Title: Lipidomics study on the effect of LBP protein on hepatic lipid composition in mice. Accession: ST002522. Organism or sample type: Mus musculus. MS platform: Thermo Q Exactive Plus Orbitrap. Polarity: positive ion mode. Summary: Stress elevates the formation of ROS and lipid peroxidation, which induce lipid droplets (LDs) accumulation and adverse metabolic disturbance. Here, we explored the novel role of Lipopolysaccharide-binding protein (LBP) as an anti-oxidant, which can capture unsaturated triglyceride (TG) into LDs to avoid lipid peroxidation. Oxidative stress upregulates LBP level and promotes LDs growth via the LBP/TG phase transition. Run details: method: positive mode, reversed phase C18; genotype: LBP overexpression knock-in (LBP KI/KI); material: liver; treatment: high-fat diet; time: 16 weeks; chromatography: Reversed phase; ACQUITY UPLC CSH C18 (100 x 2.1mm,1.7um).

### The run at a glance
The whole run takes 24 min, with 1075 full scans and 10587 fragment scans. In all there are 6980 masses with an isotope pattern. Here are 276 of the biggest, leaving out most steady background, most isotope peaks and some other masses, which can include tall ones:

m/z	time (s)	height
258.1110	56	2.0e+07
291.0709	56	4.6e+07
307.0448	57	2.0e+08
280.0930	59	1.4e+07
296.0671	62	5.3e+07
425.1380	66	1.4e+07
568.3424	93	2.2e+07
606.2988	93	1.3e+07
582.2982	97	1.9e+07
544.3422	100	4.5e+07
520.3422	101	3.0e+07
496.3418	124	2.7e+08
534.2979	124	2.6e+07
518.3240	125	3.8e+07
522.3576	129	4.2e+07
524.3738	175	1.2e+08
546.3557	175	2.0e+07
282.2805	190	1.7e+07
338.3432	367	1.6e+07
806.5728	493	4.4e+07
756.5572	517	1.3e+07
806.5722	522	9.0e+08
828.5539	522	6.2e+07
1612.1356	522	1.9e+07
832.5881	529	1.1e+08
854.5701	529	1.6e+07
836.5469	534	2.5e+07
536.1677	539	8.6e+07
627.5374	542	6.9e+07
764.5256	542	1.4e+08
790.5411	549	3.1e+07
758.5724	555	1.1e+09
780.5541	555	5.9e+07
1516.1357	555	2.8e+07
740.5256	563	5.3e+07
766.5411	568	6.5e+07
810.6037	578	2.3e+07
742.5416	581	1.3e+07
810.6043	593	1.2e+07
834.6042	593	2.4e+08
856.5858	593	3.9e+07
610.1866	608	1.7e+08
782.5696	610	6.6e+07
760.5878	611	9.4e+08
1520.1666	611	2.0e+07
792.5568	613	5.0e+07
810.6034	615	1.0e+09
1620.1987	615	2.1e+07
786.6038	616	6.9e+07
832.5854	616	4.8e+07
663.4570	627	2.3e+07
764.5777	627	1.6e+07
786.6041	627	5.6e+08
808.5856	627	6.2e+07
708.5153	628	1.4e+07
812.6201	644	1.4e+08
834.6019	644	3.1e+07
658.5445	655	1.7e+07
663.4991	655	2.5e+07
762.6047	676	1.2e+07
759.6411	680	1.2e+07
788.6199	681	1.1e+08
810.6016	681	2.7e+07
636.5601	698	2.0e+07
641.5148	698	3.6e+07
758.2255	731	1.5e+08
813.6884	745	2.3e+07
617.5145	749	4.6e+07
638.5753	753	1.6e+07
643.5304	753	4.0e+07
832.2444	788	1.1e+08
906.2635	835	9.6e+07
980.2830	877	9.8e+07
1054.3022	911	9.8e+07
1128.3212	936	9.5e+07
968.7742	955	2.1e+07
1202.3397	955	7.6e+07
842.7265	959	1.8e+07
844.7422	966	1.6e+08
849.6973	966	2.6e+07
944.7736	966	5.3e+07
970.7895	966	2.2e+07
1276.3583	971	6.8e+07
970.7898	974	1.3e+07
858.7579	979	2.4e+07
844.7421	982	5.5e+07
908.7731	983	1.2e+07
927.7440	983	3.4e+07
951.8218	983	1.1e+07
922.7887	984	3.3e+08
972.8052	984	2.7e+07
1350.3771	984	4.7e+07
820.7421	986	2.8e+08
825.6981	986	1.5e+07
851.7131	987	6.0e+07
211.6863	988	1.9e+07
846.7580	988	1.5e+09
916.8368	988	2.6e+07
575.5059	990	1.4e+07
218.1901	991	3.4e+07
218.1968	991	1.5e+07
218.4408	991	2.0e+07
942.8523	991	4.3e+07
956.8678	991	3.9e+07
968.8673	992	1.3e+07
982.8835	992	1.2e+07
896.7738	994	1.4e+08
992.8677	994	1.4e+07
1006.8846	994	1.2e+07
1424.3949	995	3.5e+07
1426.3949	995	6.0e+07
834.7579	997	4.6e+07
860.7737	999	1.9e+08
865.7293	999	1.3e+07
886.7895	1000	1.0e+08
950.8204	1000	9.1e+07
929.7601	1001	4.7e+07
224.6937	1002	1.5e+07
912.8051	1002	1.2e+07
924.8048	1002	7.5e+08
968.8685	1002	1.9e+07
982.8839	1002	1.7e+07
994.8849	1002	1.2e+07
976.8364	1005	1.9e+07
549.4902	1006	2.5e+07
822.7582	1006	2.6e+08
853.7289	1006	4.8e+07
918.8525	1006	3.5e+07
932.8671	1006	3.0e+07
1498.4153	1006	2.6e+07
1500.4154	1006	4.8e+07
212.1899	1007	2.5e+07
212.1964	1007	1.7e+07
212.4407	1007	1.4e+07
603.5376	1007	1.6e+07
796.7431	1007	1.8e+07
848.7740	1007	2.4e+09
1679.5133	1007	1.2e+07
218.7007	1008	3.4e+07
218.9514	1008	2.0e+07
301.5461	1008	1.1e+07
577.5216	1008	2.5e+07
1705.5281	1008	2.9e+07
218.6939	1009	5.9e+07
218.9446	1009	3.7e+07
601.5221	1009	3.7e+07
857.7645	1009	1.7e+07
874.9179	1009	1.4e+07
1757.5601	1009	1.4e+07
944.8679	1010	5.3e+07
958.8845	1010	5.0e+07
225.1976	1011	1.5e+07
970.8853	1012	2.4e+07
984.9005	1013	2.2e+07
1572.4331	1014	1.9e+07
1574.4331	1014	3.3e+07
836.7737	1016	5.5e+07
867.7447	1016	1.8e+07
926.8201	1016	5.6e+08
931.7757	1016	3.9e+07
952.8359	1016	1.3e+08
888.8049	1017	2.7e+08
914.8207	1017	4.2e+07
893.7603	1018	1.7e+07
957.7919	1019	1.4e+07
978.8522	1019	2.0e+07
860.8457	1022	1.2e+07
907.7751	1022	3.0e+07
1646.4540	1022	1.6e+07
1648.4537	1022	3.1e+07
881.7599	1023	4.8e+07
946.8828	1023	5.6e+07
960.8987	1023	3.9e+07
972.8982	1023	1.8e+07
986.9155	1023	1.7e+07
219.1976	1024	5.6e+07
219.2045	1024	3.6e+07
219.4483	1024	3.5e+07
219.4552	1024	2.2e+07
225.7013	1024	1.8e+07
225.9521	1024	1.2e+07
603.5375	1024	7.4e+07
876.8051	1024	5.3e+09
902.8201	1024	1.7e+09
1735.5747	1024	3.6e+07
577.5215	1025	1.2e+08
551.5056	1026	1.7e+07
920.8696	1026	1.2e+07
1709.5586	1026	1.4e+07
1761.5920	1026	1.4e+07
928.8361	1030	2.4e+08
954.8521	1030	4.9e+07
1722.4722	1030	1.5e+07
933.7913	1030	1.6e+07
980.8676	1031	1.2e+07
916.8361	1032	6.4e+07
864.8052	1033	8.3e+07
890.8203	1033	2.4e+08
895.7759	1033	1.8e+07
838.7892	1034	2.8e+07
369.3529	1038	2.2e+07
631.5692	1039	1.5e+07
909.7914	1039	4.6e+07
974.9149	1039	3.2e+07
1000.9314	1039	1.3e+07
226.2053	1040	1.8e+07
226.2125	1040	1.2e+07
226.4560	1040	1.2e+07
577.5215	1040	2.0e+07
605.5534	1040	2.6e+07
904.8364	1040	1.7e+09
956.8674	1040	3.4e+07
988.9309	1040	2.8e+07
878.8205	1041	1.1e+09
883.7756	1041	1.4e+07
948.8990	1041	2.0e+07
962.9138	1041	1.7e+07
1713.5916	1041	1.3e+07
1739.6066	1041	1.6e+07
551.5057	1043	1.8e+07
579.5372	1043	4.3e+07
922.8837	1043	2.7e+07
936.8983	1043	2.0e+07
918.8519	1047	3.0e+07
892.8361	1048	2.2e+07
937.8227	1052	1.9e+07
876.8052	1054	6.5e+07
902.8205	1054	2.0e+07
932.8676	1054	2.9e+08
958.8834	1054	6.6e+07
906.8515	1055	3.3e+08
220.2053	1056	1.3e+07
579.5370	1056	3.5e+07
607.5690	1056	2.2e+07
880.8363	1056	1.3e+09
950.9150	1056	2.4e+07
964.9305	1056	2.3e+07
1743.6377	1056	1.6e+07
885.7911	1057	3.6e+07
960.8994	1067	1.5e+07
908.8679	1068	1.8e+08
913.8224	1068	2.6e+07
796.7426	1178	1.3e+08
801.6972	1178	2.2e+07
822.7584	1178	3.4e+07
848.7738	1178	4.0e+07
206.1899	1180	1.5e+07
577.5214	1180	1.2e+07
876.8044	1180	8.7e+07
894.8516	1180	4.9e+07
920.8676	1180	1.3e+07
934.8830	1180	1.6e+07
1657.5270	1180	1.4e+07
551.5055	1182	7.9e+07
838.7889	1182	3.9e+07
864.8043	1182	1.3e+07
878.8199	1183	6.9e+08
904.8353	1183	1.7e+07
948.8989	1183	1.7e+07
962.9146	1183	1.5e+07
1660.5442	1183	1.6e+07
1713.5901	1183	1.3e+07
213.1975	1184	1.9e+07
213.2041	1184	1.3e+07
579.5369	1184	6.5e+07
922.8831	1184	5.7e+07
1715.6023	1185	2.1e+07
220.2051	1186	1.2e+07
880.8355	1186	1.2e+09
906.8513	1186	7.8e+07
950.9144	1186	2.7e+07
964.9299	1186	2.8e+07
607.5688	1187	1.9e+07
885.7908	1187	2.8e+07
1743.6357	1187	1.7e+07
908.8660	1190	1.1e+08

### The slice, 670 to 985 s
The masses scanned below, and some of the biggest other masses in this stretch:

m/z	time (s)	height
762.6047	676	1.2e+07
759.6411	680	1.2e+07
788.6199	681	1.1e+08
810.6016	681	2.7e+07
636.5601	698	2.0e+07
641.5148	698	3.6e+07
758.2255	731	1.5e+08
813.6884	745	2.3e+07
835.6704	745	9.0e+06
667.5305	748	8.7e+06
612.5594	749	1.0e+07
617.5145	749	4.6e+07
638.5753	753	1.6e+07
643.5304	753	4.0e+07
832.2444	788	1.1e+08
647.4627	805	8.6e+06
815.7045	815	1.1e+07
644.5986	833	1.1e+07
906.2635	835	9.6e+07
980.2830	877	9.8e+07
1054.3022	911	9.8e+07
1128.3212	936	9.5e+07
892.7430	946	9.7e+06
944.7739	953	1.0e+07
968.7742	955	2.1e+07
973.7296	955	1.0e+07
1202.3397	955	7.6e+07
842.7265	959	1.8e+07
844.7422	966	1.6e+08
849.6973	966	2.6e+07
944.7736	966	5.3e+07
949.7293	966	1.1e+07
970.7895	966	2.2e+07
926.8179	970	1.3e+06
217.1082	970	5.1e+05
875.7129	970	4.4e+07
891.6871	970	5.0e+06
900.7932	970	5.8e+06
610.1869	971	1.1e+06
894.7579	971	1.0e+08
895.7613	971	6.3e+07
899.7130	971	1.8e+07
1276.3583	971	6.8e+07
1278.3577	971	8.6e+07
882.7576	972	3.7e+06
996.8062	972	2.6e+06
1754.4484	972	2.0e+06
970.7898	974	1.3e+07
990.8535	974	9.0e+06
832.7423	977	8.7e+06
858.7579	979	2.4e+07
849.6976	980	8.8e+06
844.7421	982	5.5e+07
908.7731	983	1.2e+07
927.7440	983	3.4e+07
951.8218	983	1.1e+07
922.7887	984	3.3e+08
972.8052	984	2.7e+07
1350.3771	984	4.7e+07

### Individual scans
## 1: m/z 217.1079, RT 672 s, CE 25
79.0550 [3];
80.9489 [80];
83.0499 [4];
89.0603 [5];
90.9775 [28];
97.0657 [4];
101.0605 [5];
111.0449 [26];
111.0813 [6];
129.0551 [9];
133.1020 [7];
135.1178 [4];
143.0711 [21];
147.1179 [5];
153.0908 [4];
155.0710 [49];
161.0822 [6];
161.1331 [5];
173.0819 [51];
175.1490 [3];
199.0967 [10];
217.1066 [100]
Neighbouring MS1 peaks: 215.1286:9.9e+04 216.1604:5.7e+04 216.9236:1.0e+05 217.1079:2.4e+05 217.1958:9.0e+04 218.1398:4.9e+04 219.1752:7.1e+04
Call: By mass alone: 161.0822 C7H13O4+, 147.1179 C11H15+, 111.0813 C7H11O+, 111.0449 C6H7O2+, 101.0605 C5H9O2+, 89.0603 C4H9O2+. Formula: undetermined. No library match.

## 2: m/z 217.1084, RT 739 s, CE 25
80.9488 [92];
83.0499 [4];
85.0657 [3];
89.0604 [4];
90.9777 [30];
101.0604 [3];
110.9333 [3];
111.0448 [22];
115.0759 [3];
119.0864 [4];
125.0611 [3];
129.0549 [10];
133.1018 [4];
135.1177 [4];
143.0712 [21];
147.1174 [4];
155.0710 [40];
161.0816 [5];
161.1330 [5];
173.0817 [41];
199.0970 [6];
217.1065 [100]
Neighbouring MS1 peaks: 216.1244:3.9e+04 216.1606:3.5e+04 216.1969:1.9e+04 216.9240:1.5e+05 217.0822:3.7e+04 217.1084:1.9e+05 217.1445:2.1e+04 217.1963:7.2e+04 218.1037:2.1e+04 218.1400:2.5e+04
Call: By mass alone: 143.0712 C7H11O3+, 111.0448 C6H7O2+. Formula: undetermined. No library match. The spectrum may be mixed.

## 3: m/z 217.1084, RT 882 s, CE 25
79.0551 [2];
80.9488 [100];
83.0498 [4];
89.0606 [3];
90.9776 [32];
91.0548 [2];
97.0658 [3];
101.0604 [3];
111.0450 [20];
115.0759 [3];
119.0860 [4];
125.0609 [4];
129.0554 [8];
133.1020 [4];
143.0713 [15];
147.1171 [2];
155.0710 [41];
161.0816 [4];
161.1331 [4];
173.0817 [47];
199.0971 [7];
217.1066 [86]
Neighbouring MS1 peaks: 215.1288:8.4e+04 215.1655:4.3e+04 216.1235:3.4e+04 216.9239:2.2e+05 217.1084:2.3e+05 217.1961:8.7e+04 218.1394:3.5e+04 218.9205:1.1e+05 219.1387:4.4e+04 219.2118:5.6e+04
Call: By mass alone: 143.0713 C7H11O3+, 129.0554 C6H9O3+, 111.0450 C6H7O2+. Formula: undetermined. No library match. The spectrum may be mixed.

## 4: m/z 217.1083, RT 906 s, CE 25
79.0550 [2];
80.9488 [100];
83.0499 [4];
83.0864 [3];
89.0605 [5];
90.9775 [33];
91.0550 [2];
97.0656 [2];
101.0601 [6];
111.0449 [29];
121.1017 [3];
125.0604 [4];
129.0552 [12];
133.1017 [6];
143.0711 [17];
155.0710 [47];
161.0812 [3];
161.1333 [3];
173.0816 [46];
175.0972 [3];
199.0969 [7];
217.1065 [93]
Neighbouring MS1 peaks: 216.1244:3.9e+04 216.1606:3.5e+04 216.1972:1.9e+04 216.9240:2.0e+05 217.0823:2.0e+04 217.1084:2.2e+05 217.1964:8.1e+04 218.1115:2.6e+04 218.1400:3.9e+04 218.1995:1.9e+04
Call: By mass alone: 111.0449 C6H7O2+. Formula: undetermined. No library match. The spectrum may be mixed.

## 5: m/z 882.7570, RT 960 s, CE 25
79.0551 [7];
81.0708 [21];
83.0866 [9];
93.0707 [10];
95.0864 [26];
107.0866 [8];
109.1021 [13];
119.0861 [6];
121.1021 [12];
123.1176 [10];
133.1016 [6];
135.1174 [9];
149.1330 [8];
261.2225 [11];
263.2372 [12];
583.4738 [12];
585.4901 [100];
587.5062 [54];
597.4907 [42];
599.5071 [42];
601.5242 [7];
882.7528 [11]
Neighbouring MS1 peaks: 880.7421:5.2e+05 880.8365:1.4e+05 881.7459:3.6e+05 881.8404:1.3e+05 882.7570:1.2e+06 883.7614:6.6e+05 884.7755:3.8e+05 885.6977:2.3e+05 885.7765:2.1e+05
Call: triacylglycerol; TG 53:6; C56H96O6; [M+NH4]+.
Assigned peaks: 882.7528 = precursor; 601.5242 = C39H69O4+; 599.5071 = C39H67O4+; 597.4907 = C39H65O4+; 587.5062 = C38H67O4+; 585.4901 = C38H65O4+; 261.2225 = C18H29O+; 149.1330 = C11H17+; 135.1174 = C10H15+; 133.1016 = C10H13+; 123.1176 = C9H15+; 121.1021 = C9H13+; 119.0861 = C9H11+; 109.1021 = C8H13+; 107.0866 = C8H11+; 95.0864 = C7H11+; 93.0707 = C7H9+; 83.0866 = C6H11+; 81.0708 = C6H9+; 79.0551 = C6H7+

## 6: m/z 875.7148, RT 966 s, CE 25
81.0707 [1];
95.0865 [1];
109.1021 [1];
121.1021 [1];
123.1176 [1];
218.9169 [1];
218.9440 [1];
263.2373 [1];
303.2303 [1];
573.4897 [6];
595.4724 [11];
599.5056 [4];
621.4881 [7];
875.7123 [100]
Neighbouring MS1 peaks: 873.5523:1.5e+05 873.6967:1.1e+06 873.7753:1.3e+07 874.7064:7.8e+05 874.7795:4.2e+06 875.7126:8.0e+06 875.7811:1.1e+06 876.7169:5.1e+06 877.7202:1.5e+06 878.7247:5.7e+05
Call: Ion formula probably C55H96NaO6+.
Assigned peaks: 875.7123 = precursor; 621.4881 = C39H66NaO4+; 599.5056 = C37H68NaO4+; 595.4724 = C37H64NaO4+; 573.4897 = C35H66NaO4+; 263.2373 = C16H32NaO+; 123.1176 = C9H15+; 121.1021 = C9H13+; 109.1021 = C8H13+; 95.0865 = C7H11+; 81.0707 = C6H9+

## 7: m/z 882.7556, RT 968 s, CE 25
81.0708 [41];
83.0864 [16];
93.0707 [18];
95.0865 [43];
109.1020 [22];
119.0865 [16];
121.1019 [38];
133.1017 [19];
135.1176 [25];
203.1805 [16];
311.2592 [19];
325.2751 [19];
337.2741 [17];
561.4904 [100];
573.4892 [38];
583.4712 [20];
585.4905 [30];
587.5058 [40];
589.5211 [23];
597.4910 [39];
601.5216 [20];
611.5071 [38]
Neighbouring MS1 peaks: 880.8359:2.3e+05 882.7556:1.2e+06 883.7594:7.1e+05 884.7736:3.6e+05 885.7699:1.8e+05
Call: [M+NH4]+ of TG 53:6, C56H96O6 (rule-based lipid annotation).
Assigned peaks: 611.5071 = C40H67O4+; 601.5216 = C39H69O4+; 597.4910 = C39H65O4+; 587.5058 = C38H67O4+; 585.4905 = C38H65O4+; 561.4904 = C36H65O4+; 325.2751 = C20H37O3+; 203.1805 = C15H23+; 135.1176 = C10H15+; 133.1017 = C10H13+; 121.1019 = C9H13+; 119.0865 = C9H11+; 109.1020 = C8H13+; 95.0865 = C7H11+; 93.0707 = C7H9+; 83.0864 = C6H11+; 81.0708 = C6H9+

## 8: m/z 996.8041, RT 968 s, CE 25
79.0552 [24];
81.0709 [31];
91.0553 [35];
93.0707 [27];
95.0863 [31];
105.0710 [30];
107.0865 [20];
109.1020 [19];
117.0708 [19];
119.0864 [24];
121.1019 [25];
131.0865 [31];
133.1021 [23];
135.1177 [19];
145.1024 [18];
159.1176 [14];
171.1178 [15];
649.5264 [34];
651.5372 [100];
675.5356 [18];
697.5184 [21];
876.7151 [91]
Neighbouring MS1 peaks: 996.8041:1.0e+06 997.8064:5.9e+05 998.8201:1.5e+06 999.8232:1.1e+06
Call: Ion formula C65H106NO6+; adduct and structure open. Class: Glycerolipids.
Assigned peaks: 876.7151 = C56H94NO6+; 649.5264 = C43H69O4+; 171.1178 = C13H15+; 159.1176 = C12H15+; 145.1024 = C11H13+; 135.1177 = C10H15+; 133.1021 = C10H13+; 131.0865 = C10H11+; 121.1019 = C9H13+; 119.0864 = C9H11+; 117.0708 = C9H9+; 109.1020 = C8H13+; 107.0865 = C8H11+; 105.0710 = C8H9+; 95.0863 = C7H11+; 93.0707 = C7H9+; 91.0553 = C7H7+; 81.0709 = C6H9+; 79.0552 = C6H7+

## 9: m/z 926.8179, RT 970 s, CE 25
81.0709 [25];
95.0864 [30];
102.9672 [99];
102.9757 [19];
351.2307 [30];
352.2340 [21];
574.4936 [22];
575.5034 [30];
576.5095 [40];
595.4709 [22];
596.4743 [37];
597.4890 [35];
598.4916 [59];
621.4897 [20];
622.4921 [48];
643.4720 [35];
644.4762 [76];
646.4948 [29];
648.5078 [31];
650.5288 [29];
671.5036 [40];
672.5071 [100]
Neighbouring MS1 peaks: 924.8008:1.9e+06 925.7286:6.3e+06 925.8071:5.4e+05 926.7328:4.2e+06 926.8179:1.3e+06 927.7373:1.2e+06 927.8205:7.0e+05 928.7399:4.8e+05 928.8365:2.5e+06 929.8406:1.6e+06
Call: Ion formula probably C59H108NO6+. This scan alone may not settle the call. The spectrum may be mixed.

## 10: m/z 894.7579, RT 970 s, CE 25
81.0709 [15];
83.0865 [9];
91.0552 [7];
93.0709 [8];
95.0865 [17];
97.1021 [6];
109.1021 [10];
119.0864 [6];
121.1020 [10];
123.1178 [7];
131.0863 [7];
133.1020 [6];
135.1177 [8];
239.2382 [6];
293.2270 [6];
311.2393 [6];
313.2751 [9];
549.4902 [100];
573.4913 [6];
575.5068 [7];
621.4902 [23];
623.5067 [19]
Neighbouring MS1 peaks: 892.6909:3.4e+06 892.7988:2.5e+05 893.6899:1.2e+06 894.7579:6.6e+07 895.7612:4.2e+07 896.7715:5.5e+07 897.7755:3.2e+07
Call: Lipid: TG 54:7 (C57H96O6, [M+NH4]+). Sum composition; the individual chains are not resolved.
Assigned peaks: 623.5067 = C41H67O4+; 621.4902 = C41H65O4+; 575.5068 = C37H67O4+; 573.4913 = C37H65O4+; 549.4902 = C35H65O4+; 313.2751 = C19H37O3+; 311.2393 = C22H31O+; 239.2382 = C16H31O+; 135.1177 = C10H15+; 133.1020 = C10H13+; 131.0863 = C10H11+; 123.1178 = C9H15+; 121.1020 = C9H13+; 119.0864 = C9H11+; 109.1021 = C8H13+; 97.1021 = C7H13+; 95.0865 = C7H11+; 93.0709 = C7H9+; 91.0552 = C7H7+; 83.0865 = C6H11+; 81.0709 = C6H9+

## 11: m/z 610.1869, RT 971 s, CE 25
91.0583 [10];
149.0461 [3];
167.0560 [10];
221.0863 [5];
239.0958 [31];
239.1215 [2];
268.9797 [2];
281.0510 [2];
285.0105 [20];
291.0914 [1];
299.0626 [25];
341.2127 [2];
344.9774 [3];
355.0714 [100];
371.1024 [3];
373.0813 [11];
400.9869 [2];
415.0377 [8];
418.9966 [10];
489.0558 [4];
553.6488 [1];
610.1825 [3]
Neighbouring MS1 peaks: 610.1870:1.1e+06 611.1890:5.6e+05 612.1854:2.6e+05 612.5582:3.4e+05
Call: Likely siloxane background ion.

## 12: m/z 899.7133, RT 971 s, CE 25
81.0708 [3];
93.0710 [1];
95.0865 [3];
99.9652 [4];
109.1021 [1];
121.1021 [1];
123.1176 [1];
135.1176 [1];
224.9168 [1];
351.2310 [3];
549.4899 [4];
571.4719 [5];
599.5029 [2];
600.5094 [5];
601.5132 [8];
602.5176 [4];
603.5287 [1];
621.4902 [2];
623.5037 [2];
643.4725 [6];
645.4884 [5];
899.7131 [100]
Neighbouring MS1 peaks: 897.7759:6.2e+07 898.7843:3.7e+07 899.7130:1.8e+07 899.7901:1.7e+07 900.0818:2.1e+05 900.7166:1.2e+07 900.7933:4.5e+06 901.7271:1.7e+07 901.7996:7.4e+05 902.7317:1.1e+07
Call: Elutes with scan 10, and the two masses fit one molecule, C57H96O6, as [M+NH4]+ there and [M+Na]+ here. So this ion is probably C57H96NaO6+.
Assigned peaks: 899.7131 = precursor; 645.4884 = C41H66NaO4+; 643.4725 = C41H64NaO4+; 623.5037 = C39H68NaO4+; 351.2310 = C22H32NaO2+; 135.1176 = C10H15+; 123.1176 = C9H15+; 121.1021 = C9H13+; 109.1021 = C8H13+; 95.0865 = C7H11+; 93.0710 = C7H9+; 81.0708 = C6H9+

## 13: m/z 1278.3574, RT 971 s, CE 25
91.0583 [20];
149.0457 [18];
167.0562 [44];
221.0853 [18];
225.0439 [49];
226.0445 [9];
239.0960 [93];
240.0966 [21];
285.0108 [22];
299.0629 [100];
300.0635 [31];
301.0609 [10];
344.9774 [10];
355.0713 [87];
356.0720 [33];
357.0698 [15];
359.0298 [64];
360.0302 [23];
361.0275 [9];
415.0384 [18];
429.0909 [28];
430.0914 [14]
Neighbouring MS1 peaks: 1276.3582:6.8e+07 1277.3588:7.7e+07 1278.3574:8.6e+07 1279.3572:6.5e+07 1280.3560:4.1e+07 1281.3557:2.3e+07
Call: Likely siloxane background ion.

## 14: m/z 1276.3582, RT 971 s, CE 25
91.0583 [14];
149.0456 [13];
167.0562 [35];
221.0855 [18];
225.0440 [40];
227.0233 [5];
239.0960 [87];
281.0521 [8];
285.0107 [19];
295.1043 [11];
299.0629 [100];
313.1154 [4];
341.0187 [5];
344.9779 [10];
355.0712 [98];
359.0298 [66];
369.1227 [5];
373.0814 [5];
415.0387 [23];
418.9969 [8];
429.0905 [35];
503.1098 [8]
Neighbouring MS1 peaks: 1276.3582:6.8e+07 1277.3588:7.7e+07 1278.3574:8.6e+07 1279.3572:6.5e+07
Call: Likely siloxane background ion.

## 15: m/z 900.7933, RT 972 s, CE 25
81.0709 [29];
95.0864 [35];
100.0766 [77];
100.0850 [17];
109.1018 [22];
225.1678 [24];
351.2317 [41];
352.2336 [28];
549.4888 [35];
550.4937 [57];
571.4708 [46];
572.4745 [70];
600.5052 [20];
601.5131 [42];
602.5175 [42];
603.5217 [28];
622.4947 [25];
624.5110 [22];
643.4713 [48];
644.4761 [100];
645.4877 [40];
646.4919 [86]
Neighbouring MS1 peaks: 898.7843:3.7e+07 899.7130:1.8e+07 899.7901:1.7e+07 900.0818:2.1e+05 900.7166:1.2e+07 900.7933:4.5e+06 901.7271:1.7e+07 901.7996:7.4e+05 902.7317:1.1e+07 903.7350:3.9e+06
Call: Ion formula probably C57H104NO6+. The selected precursor is its M+2 isotope peak. The spectrum may be mixed.

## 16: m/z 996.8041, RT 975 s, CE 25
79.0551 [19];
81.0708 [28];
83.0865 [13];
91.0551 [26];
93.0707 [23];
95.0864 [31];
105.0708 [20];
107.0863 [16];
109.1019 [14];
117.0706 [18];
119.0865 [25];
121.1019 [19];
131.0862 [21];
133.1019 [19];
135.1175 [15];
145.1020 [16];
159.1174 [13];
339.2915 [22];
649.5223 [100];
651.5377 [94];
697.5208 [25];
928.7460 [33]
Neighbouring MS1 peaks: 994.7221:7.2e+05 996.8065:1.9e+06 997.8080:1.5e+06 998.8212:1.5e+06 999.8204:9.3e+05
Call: Ion formula C65H106NO6+; adduct and structure open. Class: Glycerolipids.
Assigned peaks: 928.7460 = C60H98NO6+ (C5H8 lost); 651.5377 = C43H71O4+; 649.5223 = C43H69O4+; 339.2915 = C21H39O3+; 159.1174 = C12H15+; 145.1020 = C11H13+; 135.1175 = C10H15+; 133.1019 = C10H13+; 131.0862 = C10H11+; 121.1019 = C9H13+; 119.0865 = C9H11+; 117.0706 = C9H9+; 109.1019 = C8H13+; 107.0863 = C8H11+; 105.0708 = C8H9+; 95.0864 = C7H11+; 93.0707 = C7H9+; 91.0551 = C7H7+; 83.0865 = C6H11+; 81.0708 = C6H9+; 79.0551 = C6H7+

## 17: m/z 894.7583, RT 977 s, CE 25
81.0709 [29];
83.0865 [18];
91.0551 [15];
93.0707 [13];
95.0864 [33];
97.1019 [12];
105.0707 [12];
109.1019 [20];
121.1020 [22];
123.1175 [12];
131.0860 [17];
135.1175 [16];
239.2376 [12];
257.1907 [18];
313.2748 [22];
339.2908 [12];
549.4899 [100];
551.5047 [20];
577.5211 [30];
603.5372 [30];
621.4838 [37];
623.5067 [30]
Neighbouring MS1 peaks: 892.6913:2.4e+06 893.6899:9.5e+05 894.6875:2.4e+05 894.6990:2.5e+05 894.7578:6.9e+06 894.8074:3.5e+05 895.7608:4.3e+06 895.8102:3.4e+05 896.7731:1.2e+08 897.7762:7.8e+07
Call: triacylglycerol; TG 54:7; C57H96O6; [M+NH4]+.
Assigned peaks: 623.5067 = C41H67O4+; 603.5372 = C39H71O4+; 339.2908 = C21H39O3+; 135.1175 = C10H15+; 131.0860 = C10H11+; 123.1175 = C9H15+; 121.1020 = C9H13+; 109.1019 = C8H13+; 105.0707 = C8H9+; 97.1019 = C7H13+; 95.0864 = C7H11+; 93.0707 = C7H9+; 91.0551 = C7H7+; 83.0865 = C6H11+; 81.0709 = C6H9+

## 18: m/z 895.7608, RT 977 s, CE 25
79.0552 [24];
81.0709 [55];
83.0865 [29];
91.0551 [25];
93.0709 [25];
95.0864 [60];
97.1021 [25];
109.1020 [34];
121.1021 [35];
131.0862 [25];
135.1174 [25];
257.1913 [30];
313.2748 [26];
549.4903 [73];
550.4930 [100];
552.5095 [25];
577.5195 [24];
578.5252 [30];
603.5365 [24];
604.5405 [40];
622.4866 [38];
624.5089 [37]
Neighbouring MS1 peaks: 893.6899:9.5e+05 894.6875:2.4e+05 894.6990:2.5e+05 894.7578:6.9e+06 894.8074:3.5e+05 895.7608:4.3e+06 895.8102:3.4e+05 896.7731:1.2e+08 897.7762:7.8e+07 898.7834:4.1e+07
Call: Ion formula C57H100NO6+; adduct and structure open. Class: Glycerolipids. The selected precursor is its M+1 isotope peak.

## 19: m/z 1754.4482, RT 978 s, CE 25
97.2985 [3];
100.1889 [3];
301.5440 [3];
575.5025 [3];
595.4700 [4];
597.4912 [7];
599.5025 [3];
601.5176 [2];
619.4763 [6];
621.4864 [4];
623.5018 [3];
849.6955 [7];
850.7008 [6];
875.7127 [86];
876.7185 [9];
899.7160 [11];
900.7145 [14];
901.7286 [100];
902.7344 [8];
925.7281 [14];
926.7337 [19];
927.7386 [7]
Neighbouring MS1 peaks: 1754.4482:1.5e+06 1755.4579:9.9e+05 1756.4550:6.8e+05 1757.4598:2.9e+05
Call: Ion formula probably C114H193O12+. This ion alone may not settle the call. Much of the strong signal is not assigned to this ion.

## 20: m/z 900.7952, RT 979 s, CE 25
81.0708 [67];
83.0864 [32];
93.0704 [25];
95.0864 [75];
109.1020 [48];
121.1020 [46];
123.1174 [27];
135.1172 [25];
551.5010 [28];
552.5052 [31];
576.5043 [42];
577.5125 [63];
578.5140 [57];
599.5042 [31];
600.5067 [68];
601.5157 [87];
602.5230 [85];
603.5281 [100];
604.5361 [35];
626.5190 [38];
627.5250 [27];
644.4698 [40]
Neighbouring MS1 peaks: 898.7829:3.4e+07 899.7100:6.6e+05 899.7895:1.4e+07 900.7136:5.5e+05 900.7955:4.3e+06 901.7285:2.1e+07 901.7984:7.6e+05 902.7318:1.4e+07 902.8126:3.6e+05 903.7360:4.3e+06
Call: Ion formula C57H104NO6+; adduct and structure open. Class: Glycerolipids. The selected precursor is its M+2 isotope peak.

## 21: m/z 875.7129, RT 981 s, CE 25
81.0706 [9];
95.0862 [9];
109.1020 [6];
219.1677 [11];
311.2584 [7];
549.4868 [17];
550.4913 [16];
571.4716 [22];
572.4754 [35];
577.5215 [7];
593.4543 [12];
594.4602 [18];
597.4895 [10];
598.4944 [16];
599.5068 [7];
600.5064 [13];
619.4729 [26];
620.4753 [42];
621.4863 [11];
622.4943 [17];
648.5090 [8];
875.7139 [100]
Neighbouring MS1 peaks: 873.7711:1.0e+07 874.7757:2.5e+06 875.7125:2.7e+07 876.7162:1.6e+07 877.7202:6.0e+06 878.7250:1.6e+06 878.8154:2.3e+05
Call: Ion formula C55H96NaO6+; adduct and structure open. This scan alone may not settle the call.

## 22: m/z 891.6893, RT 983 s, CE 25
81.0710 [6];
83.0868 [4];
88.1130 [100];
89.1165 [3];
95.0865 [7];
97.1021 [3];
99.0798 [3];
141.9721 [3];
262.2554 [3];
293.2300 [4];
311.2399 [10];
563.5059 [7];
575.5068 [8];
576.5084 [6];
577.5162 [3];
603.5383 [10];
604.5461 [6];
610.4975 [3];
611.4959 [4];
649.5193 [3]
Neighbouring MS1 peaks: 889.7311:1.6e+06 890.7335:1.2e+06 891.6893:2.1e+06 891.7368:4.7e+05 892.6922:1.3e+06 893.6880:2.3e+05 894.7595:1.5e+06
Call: Ion formula probably C55H96KO6+. This ion alone may not settle the call.

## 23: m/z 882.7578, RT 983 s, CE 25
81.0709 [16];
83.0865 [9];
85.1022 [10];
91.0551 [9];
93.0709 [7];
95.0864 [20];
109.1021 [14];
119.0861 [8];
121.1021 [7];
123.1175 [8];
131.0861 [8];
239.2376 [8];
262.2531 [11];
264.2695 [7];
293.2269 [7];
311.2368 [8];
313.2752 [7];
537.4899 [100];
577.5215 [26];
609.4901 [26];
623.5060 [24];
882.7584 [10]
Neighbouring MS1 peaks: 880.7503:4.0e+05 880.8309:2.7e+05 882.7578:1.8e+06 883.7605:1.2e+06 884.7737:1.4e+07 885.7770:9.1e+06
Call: triacylglycerol; TG 53:6; C56H96O6; [M+NH4]+.
Assigned peaks: 882.7584 = precursor; 623.5060 = C41H67O4+; 577.5215 = C37H69O4+; 537.4899 = C34H65O4+; 313.2752 = C19H37O3+; 131.0861 = C10H11+; 123.1175 = C9H15+; 121.1021 = C9H13+; 119.0861 = C9H11+; 109.1021 = C8H13+; 95.0864 = C7H11+; 93.0709 = C7H9+; 91.0551 = C7H7+; 85.1022 = C6H13+; 83.0865 = C6H11+; 81.0709 = C6H9+

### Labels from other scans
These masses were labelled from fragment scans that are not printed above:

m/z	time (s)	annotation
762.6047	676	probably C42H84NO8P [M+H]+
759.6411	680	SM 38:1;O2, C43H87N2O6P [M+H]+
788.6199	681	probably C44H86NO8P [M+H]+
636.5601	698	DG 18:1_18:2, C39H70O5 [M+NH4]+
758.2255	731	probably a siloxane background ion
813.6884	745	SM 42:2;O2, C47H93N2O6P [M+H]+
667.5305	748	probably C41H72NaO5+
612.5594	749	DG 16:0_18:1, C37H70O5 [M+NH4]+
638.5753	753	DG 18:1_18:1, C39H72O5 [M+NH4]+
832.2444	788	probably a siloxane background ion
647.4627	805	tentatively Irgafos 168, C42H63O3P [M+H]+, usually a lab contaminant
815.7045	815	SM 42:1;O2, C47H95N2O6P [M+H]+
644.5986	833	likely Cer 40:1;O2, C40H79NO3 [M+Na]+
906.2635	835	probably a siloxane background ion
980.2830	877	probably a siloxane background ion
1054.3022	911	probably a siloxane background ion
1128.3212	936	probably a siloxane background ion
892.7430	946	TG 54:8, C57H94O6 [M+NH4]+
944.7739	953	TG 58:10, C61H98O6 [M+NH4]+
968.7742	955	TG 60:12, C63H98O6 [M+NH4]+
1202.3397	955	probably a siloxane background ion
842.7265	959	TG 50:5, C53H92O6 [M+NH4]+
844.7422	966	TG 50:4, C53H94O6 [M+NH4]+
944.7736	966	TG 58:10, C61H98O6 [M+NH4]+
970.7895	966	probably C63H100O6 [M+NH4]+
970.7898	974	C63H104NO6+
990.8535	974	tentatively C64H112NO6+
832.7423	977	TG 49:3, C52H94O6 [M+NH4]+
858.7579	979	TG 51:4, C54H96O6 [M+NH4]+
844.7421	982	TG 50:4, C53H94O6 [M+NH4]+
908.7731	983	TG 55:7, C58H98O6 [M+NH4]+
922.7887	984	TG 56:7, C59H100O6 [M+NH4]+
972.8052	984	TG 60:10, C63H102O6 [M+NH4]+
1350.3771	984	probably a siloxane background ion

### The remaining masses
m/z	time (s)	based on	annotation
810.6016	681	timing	probably [M+Na]+ of the molecule that gives 788.6199 (C44H86NO8P)
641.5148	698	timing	probably [M+Na]+ of the molecule that gives 636.5601 (DG 18:1_18:2)
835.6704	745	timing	probably [M+Na]+ of the molecule that gives 813.6884 (SM 42:2;O2)
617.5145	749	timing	probably [M+Na]+ of the molecule that gives 612.5594 (DG 16:0_18:1)
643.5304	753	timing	probably [M+Na]+ of the molecule that gives 638.5753 (DG 18:1_18:1)
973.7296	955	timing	probably [M+Na]+ of the molecule that gives 968.7742 (TG 60:12)
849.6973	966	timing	probably [M+Na]+ of the molecule that gives 844.7422 (TG 50:4)
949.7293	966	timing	probably [M+Na]+ of the molecule that gives 944.7736 (TG 58:10)
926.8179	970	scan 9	tentatively C59H108NO6+ (the spectrum may be mixed)
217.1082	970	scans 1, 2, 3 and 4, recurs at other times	unlabelled (perhaps background, or a peak's tail)
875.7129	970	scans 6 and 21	tentatively C55H96NaO6+
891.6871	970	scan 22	tentatively C55H96KO6+
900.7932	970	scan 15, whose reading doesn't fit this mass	unlabelled
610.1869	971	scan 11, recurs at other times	probably a siloxane background ion (perhaps background, or a peak's tail)
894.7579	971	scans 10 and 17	TG 54:7, C57H96O6 [M+NH4]+
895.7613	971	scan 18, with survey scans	probably an isotope peak of 894.7579
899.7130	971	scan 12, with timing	probably [M+Na]+ of the molecule that gives 894.7579 (TG 54:7)
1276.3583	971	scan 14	probably a siloxane background ion
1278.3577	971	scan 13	probably a siloxane background ion
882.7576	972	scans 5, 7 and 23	TG 53:6, C56H96O6 [M+NH4]+
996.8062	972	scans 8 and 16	C65H106NO6+
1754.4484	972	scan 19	tentatively C114H193O12+ (the spectrum may be mixed)
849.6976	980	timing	probably [M+Na]+ of the molecule that gives 844.7421 (TG 50:4)
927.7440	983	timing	probably [M+Na]+ of the molecule that gives 922.7887 (TG 56:7)
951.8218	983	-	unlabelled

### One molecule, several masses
- At 681 s, 2 masses probably come from one molecule, C44H86NO8P: 788.6199 [M+H]+ and 810.6016 [M+Na]+.
- At 698 s, 2 masses probably come from one molecule, DG 18:1_18:2 (C39H70O5): 636.5601 [M+NH4]+ and 641.5148 [M+Na]+.
- At 745 s, 2 masses probably come from one molecule, SM 42:2;O2 (C47H93N2O6P): 813.6884 [M+H]+ and 835.6704 [M+Na]+.
- At 749 s, 2 masses probably come from one molecule, DG 16:0_18:1 (C37H70O5): 612.5594 [M+NH4]+ and 617.5145 [M+Na]+.
- At 753 s, 2 masses probably come from one molecule, DG 18:1_18:1 (C39H72O5): 638.5753 [M+NH4]+ and 643.5304 [M+Na]+.
- At 955 s, 2 masses probably come from one molecule, TG 60:12 (C63H98O6): 968.7742 [M+NH4]+ and 973.7296 [M+Na]+.
- At 966 s, 2 masses probably come from one molecule, TG 50:4 (C53H94O6): 844.7422 [M+NH4]+ and 849.6973 [M+Na]+.
- At 966 s, 2 masses probably come from one molecule, TG 58:10 (C61H98O6): 944.7736 [M+NH4]+ and 949.7293 [M+Na]+.
- At 971 s, 2 masses probably come from one molecule, TG 54:7 (C57H96O6): 894.7579 [M+NH4]+ and 899.7130 [M+Na]+.
- At 982 s, 2 masses probably come from one molecule, TG 50:4 (C53H94O6): 844.7421 [M+NH4]+ and 849.6976 [M+Na]+.
- At 984 s, 2 masses probably come from one molecule, TG 56:7 (C59H100O6): 922.7887 [M+NH4]+ and 927.7440 [M+Na]+.